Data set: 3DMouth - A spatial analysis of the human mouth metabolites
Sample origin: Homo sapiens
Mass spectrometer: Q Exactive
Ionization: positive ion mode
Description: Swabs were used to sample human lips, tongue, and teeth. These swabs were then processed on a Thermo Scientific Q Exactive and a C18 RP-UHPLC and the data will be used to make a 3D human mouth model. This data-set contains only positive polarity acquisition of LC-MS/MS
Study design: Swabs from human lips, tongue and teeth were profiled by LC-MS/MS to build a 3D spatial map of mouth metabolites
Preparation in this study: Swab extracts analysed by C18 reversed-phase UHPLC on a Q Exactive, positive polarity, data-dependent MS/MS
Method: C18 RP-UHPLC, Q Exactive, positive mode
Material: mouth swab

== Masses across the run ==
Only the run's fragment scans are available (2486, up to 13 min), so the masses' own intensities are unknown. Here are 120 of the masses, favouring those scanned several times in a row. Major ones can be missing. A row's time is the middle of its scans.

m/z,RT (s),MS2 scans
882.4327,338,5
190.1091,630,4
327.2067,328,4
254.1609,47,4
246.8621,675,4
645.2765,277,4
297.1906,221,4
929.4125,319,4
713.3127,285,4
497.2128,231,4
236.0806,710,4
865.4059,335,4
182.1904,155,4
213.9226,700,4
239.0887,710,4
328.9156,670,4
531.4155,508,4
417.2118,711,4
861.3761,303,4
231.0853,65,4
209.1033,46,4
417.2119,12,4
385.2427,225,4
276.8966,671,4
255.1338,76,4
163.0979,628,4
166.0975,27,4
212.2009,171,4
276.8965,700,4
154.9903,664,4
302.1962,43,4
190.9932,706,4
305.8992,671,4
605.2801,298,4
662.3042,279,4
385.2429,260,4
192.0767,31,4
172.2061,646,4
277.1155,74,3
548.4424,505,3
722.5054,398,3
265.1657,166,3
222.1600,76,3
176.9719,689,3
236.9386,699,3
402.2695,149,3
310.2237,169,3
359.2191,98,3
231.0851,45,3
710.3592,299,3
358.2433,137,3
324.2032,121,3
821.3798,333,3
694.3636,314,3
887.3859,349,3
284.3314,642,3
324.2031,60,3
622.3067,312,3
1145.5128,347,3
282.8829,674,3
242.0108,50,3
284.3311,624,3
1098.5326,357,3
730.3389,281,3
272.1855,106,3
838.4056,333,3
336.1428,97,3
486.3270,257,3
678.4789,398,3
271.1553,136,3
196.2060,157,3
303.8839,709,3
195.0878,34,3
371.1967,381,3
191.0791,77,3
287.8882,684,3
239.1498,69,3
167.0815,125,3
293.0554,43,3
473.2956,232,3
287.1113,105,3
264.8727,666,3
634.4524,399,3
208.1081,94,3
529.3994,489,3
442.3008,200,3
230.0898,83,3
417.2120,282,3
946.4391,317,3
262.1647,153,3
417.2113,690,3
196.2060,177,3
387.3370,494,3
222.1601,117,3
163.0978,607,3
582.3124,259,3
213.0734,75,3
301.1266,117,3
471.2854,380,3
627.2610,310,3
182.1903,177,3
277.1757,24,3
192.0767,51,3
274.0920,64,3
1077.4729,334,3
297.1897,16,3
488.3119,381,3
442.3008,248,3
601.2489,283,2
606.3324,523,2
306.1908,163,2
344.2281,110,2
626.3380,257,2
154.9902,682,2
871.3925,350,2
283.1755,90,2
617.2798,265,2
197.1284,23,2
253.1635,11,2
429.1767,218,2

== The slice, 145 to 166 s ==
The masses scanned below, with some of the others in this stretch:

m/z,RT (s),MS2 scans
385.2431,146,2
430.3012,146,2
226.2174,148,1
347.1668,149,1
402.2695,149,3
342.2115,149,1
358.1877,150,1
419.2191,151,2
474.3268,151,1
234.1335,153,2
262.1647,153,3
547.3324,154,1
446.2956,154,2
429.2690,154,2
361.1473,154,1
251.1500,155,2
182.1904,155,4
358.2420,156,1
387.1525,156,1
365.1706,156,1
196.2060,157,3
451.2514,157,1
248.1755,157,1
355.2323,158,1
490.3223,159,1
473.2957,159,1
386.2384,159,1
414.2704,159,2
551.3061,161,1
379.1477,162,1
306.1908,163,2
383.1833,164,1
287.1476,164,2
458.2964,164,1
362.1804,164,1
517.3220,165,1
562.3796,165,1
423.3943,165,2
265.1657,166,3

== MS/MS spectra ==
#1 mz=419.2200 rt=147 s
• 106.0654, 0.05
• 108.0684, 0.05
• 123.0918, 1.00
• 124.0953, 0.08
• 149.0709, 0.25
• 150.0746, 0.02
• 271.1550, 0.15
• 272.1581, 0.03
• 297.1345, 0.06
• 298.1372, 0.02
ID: Tentatively Cc1ccc(NC(=O)NC(C)c2ccccn2)cc1NC(=O)NC(C)c1ccccn1 or a related isomer (C23H26N6O2, [M+H]+). Class: Benzene and substituted derivatives.
Peak formulas, by exact mass:
- 297.1345 C16H17N4O2+
- 271.1550 C15H19N4O+
- 149.0709 C8H9N2O+
- 123.0918 C7H11N2+
- 106.0654 C7H8N+

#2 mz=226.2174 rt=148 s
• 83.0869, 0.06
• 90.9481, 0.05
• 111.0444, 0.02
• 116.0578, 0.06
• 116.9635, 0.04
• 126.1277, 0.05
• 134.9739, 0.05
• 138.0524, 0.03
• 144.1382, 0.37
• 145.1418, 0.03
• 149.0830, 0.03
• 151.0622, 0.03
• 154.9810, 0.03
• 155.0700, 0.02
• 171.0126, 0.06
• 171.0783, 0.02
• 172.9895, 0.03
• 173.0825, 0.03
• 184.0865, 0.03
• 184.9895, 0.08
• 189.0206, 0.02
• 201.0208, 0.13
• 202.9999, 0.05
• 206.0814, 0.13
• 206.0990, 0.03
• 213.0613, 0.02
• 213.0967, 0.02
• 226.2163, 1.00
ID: Likely formula C14H27NO ([M+H]+, ion C14H28NO+).

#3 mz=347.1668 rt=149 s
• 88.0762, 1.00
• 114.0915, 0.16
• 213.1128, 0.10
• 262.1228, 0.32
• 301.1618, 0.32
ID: Mass differences fit CH2O2 to 301.1618. By mass alone: 88.0762 C4H10NO+. No formula scored well. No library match.

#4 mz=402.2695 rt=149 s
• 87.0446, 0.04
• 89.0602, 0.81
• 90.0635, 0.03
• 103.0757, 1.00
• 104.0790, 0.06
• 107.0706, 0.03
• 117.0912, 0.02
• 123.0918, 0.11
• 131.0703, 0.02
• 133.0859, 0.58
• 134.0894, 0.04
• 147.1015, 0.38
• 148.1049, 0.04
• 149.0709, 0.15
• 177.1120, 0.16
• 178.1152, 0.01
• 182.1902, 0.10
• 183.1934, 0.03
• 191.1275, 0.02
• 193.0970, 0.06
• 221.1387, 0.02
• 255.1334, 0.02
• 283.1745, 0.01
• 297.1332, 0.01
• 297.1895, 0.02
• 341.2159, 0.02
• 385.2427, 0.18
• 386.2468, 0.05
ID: [M+NH4]+ of C17H36O9, probably COCCOCCOCCOCCOCCOCCOCCOCCO. Class: Organooxygen compounds.
Peak formulas, by exact mass:
- 385.2427 C17H37O9+ (NH3 lost)
- 182.1902 C12H24N+
- 177.1120 C8H17O4+
- 147.1015 C7H15O3+ from *CCOCCOCCOC
- 103.0757 C5H11O2+ from *CCOCCOC
- 89.0602 C4H9O2+
Candidates for C17H36O9 [M+NH4]+, with the chance of each:
- COCCOCCOCCOCCOCCOCCOCCOCCO 0.77
- not listed 0.23

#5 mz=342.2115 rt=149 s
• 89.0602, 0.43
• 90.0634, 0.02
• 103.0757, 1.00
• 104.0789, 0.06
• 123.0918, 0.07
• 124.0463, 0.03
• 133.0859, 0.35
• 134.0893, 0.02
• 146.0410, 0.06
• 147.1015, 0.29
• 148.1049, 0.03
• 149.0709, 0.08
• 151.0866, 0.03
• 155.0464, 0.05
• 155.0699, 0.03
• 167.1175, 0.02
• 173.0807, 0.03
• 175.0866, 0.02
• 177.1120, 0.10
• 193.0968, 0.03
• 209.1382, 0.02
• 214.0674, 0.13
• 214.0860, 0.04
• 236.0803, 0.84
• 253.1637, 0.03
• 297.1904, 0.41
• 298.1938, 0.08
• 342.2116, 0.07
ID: Ion formula probably C14H32NO8+. A better scan would help confirm this.
Peak formulas, by exact mass:
- 342.2116 precursor
- 297.1904 C13H29O7+ (CH3NO lost)
- 177.1120 C8H17O4+
- 147.1015 C7H15O3+
- 103.0757 C5H11O2+
- 89.0602 C4H9O2+
Candidates for C14H28O8 [M+NH4]+, with the chance of each:
- COCCOCCOCCOCCOCCOCCOC=O 0.21
- not listed 0.79

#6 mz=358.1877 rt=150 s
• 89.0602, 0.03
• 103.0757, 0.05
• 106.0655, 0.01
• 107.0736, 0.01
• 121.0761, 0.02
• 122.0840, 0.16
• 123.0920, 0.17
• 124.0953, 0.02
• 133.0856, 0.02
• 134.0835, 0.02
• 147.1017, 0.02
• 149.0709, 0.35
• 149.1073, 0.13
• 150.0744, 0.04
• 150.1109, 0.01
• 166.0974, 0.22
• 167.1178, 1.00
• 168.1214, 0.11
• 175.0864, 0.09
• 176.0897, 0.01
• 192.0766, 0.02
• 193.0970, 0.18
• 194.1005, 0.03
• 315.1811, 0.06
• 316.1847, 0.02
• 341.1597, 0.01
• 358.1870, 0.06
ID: Likely formula C18H23N5O3 ([M+H]+, ion C18H24N5O3+).
Peak formulas, by exact mass:
- 358.1870 precursor
- 315.1811 C17H23N4O2+ (HNCO lost)
- 193.0970 C10H13N2O2+
- 175.0864 C10H11N2O+
- 167.1178 C9H15N2O+
- 166.0974 C8H12N3O+
- 149.1073 C9H13N2+
- 149.0709 C8H9N2O+
- 123.0920 C7H11N2+
- 103.0757 C5H11O2+

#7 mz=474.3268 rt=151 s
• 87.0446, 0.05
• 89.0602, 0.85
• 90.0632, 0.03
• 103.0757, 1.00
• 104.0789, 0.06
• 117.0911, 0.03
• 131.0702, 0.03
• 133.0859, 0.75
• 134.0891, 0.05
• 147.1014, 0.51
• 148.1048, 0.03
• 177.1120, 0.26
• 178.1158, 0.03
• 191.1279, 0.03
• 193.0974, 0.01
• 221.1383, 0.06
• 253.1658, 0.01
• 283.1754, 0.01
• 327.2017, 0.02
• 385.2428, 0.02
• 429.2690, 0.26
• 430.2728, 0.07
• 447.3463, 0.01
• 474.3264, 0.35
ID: Likely formula C21H44O10 ([M+NH4]+, ion C21H48NO10+). Class: Organooxygen compounds. A better scan would help confirm this.
Peak formulas, by exact mass:
- 474.3264 precursor
- 429.2690 C19H41O10+ (C2H7N lost)
- 221.1383 C10H21O5+
- 177.1120 C8H17O4+
- 147.1014 C7H15O3+
- 103.0757 C5H11O2+
- 89.0602 C4H9O2+
- 87.0446 C4H7O2+

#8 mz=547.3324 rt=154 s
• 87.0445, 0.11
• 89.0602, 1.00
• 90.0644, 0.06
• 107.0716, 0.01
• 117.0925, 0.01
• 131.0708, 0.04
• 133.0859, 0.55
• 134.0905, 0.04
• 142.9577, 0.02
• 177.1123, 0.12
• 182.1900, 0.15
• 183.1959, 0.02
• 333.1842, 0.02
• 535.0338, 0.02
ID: [M+H]+ of C24H50O13, probably dodecaethylene glycol, OCCOCCOCCOCCOCCOCCOCCOCCOCCOCCOCCOCCO. Class: Organooxygen compounds.
Peak formulas, by exact mass:
- 177.1123 C8H17O4+ from *CCOCCOCCOCCO
- 89.0602 C4H9O2+ from *CCOCCO
- 87.0445 C4H7O2+
Candidates for C24H50O13 [M+H]+, with the chance of each:
- dodecaethylene glycol, OCCOCCOCCOCCOCCOCCOCCOCCOCCOCCOCCOCCO 0.83
- not listed 0.17

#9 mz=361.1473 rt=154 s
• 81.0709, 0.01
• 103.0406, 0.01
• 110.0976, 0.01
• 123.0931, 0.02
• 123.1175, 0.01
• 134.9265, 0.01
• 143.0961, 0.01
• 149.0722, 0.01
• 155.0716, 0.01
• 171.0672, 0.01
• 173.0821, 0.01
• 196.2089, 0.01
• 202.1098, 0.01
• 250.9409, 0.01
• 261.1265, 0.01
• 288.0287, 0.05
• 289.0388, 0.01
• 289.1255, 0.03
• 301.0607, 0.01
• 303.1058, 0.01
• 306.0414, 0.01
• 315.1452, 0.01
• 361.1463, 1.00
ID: Ion formula probably C14H26NaO9+. A better scan would help confirm this.

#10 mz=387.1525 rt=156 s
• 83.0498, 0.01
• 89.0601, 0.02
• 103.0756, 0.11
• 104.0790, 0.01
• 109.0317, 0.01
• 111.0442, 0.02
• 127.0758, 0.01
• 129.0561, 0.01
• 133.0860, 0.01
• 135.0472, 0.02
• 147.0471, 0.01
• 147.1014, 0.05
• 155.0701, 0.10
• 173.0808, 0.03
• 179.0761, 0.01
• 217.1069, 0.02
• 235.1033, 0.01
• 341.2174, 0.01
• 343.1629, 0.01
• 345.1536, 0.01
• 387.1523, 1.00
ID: Ion formula probably C18H24N2NaO6+. Another ion of the same compound would help confirm this.
Peak formulas, by exact mass:
- 387.1523 precursor
- 343.1629 C17H24N2NaO4+ (CO2 lost)
- 147.1014 C7H15O3+
- 129.0561 C6H9O3+
- 127.0758 C7H11O2+
- 111.0442 C6H7O2+
- 103.0756 C5H11O2+
- 89.0601 C4H9O2+
- 83.0498 C5H7O+

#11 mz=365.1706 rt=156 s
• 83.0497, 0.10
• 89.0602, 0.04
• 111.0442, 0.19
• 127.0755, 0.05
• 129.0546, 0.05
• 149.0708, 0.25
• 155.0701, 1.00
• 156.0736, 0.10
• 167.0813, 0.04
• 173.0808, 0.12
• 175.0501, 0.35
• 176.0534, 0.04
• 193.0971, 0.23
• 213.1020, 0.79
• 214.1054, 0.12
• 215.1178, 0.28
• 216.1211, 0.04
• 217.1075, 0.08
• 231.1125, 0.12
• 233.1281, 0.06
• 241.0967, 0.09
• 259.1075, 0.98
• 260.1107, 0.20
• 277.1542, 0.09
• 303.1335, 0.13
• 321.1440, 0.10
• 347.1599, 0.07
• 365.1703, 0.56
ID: Likely formula C18H24N2O6 ([M+H]+, ion C18H25N2O6+).
Peak formulas, by exact mass:
- 365.1703 precursor
- 347.1599 C18H23N2O5+ (H2O lost)
- 321.1440 C16H21N2O5+ (C2H4O lost)
- 303.1335 C16H19N2O4+ (C2H6O2 lost)
- 277.1542 C15H21N2O3+ (C3H4O3 lost)
- 259.1075 C14H15N2O3+
- 233.1281 C13H17N2O2+
- 231.1125 C13H15N2O2+
- 215.1178 C13H15N2O+
- 213.1020 C13H13N2O+
- 193.0971 C10H13N2O2+
- 175.0501 C9H7N2O2+
- 149.0708 C8H9N2O+
- 129.0546 C6H9O3+
- 127.0755 C7H11O2+
- 111.0442 C6H7O2+
- 89.0602 C4H9O2+
- 83.0497 C5H7O+

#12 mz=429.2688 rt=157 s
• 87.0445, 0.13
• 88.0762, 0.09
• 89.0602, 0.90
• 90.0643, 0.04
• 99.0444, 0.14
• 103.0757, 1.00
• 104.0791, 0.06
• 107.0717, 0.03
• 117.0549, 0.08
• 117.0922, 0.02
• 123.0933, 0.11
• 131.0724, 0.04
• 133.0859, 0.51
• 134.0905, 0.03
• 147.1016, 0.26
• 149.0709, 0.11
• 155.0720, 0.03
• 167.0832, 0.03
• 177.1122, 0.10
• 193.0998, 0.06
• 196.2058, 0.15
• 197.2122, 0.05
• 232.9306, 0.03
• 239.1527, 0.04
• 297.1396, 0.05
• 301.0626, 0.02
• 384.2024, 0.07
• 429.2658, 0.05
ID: Tentatively nonaethylene glycol monomethyl ether, COCCOCCOCCOCCOCCOCCOCCOCCOCCO or a related isomer (C19H40O10, [M+H]+).
Peak formulas, by exact mass:
- 429.2658 precursor
- 177.1122 C8H17O4+
- 147.1016 C7H15O3+
- 117.0549 C5H9O3+
- 103.0757 C5H11O2+
- 99.0444 C5H7O2+
- 89.0602 C4H9O2+
- 87.0445 C4H7O2+
Candidates for C19H40O10 [M+H]+, with the chance of each:
- nonaethylene glycol monomethyl ether, COCCOCCOCCOCCOCCOCCOCCOCCOCCO 0.34
- not listed 0.66

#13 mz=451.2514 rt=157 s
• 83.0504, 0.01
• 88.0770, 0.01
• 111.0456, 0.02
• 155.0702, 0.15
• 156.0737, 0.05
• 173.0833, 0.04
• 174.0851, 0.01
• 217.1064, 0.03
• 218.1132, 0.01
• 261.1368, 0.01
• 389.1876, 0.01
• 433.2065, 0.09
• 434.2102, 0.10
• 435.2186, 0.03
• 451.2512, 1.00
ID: Appears at about the same time as scan 12, and the two masses fit one molecule, C19H40O10, as [M+H]+ there and [M+Na]+ here. So this ion is probably C19H40NaO10+.

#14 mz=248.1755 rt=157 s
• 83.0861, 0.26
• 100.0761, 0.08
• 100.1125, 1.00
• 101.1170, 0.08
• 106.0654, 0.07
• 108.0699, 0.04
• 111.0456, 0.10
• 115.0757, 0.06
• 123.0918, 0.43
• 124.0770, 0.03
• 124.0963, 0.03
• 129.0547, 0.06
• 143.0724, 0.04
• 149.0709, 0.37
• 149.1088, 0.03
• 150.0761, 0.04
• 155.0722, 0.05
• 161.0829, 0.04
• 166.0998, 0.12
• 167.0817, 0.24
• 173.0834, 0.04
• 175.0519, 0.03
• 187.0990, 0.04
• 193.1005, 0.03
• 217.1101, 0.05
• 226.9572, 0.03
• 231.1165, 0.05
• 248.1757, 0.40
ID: Likely formula C14H21N3O ([M+H]+, ion C14H22N3O+).
Peak formulas, by exact mass:
- 248.1757 precursor
- 149.0709 C8H9N2O+ (C6H13N lost)
- 123.0918 C7H11N2+
- 106.0654 C7H8N+
- 100.1125 C6H14N+
- 100.0761 C5H10NO+
- 83.0861 C6H11+
Candidates for C14H21N3O [M+H]+, with the chance of each:
- 1-(3-amino-4-methylphenyl)-3-cyclohexylurea, Cc1ccc(NC(=O)NC2CCCCC2)cc1N 0.11
- 1-(5-amino-2-methylphenyl)-3-cyclohexylurea, Cc1ccc(N)cc1NC(=O)NC1CCCCC1 0.09
- 1-(3-amino-2-methylphenyl)-3-cyclohexylurea, Cc1c(N)cccc1NC(=O)NC1CCCCC1 0.08
- not listed 0.72

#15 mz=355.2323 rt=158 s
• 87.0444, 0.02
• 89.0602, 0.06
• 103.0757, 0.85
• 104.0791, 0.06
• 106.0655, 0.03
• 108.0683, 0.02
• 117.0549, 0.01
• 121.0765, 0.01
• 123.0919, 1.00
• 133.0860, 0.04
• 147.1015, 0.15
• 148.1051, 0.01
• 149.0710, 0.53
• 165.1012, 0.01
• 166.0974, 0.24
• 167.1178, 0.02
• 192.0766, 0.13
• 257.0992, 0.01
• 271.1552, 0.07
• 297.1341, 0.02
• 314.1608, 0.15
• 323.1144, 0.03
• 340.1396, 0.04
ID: The ion is C16H35O8+. Some main peaks are unassigned, so the spectrum may be mixed.

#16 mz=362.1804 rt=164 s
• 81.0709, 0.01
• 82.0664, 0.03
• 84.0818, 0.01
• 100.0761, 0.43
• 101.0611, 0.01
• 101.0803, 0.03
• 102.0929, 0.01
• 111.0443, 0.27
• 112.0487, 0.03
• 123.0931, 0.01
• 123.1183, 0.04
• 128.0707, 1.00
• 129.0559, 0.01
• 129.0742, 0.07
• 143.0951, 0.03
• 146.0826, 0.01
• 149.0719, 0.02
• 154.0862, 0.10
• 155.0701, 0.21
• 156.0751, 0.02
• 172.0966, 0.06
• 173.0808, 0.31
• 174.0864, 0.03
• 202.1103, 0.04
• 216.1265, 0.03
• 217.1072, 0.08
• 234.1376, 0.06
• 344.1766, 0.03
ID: Likely formula C16H27NO8 ([M+H]+, ion C16H28NO8+). Class: Carboxylic acids and derivatives.
Peak formulas, by exact mass:
- 172.0966 C8H14NO3+
- 154.0862 C8H12NO2+
- 128.0707 C6H10NO2+
- 111.0443 C6H7O2+
- 100.0761 C5H10NO+

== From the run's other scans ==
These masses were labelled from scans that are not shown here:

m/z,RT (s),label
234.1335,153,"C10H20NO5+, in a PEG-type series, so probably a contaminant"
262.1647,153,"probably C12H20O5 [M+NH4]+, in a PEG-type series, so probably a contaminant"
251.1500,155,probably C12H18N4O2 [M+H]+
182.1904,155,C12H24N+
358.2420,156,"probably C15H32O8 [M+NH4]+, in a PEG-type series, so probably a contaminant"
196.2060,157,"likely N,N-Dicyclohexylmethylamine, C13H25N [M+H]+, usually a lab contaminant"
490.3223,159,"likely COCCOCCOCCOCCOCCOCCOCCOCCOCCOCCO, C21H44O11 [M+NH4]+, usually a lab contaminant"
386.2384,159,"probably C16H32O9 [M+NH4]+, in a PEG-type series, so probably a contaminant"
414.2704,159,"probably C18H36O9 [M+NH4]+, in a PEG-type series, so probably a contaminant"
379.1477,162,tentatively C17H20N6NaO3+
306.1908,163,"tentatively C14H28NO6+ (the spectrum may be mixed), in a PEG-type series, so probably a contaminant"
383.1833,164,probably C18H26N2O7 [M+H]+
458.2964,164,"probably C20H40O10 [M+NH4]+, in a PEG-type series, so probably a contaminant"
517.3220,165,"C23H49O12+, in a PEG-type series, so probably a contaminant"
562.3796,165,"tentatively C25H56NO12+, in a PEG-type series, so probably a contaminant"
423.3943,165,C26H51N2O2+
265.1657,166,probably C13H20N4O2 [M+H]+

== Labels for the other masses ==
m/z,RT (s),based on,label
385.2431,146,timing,"probably [M+H]+ of the molecule that gives 402.2695 (likely COCCOCCOCCOCCOCCOCCOCCOCCO), usually a lab contaminant"
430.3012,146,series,"likely an ethoxylated polymer, one of a series with steps of C2H4O"
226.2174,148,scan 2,probably C14H27NO [M+H]+
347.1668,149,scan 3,not assigned
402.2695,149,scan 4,"likely COCCOCCOCCOCCOCCOCCOCCOCCO, C17H36O9 [M+NH4]+, usually a lab contaminant"
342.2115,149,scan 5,"tentatively C14H32NO8+, in a PEG-type series, so probably a contaminant"
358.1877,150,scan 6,probably C18H23N5O3 [M+H]+
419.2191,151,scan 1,"tentatively Cc1ccc(NC(=O)NC(C)c2ccccn2)cc1NC(=O)NC(C)c1ccccn1 or an isomer, C23H26N6O2 [M+H]+"
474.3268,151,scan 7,"probably C21H44O10 [M+NH4]+, in a PEG-type series, so probably a contaminant"
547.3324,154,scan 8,"likely dodecaethylene glycol, C24H50O13 [M+H]+, usually a lab contaminant"
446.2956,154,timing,"probably [M+NH4]+ of the molecule that gives 429.2690 (tentatively nonaethylene glycol monomethyl ether or an isomer), usually a lab contaminant"
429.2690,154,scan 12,"tentatively nonaethylene glycol monomethyl ether or an isomer, C19H40O10 [M+H]+, usually a lab contaminant"
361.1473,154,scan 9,tentatively C14H26NaO9+
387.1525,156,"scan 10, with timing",probably [M+Na]+ of the molecule that gives 365.1706 (C18H24N2O6)
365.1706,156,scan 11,probably C18H24N2O6 [M+H]+
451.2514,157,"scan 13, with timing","probably [M+Na]+ of the molecule that gives 429.2690 (tentatively nonaethylene glycol monomethyl ether or an isomer), usually a lab contaminant"
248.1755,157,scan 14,probably C14H21N3O [M+H]+
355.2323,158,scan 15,probably C16H35O8+ (the spectrum may be mixed)
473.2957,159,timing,"probably [M+H]+ of the molecule that gives 490.3223 (likely COCCOCCOCCOCCOCCOCCOCCOCCOCCOCCO), usually a lab contaminant"
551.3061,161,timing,probably [2M+Na]+ of the molecule that gives 265.1657 (C13H20N4O2)
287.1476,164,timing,probably [M+Na]+ of the molecule that gives 265.1657 (C13H20N4O2)
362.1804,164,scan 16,probably C16H27NO8 [M+H]+

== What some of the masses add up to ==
- At 149 s, 2 masses probably come from one molecule, likely COCCOCCOCCOCCOCCOCCOCCOCCO (C17H36O9), usually a lab contaminant: 402.2695 [M+NH4]+ and 385.2431 [M+H]+.
- At 154 s, 3 masses probably come from one molecule, tentatively nonaethylene glycol monomethyl ether or an isomer (C19H40O10), usually a lab contaminant: 429.2690 [M+H]+, 451.2514 [M+Na]+ and 446.2956 [M+NH4]+.
- At 156 s, 2 masses probably come from one molecule, C18H24N2O6: 365.1706 [M+H]+ and 387.1525 [M+Na]+.
- At 159 s, 2 masses probably come from one molecule, likely COCCOCCOCCOCCOCCOCCOCCOCCOCCOCCO (C21H44O11), usually a lab contaminant: 490.3223 [M+NH4]+ and 473.2957 [M+H]+.
- At 166 s, 3 masses probably come from one molecule, C13H20N4O2: 265.1657 [M+H]+, 287.1476 [M+Na]+ and 551.3061 [2M+Na]+.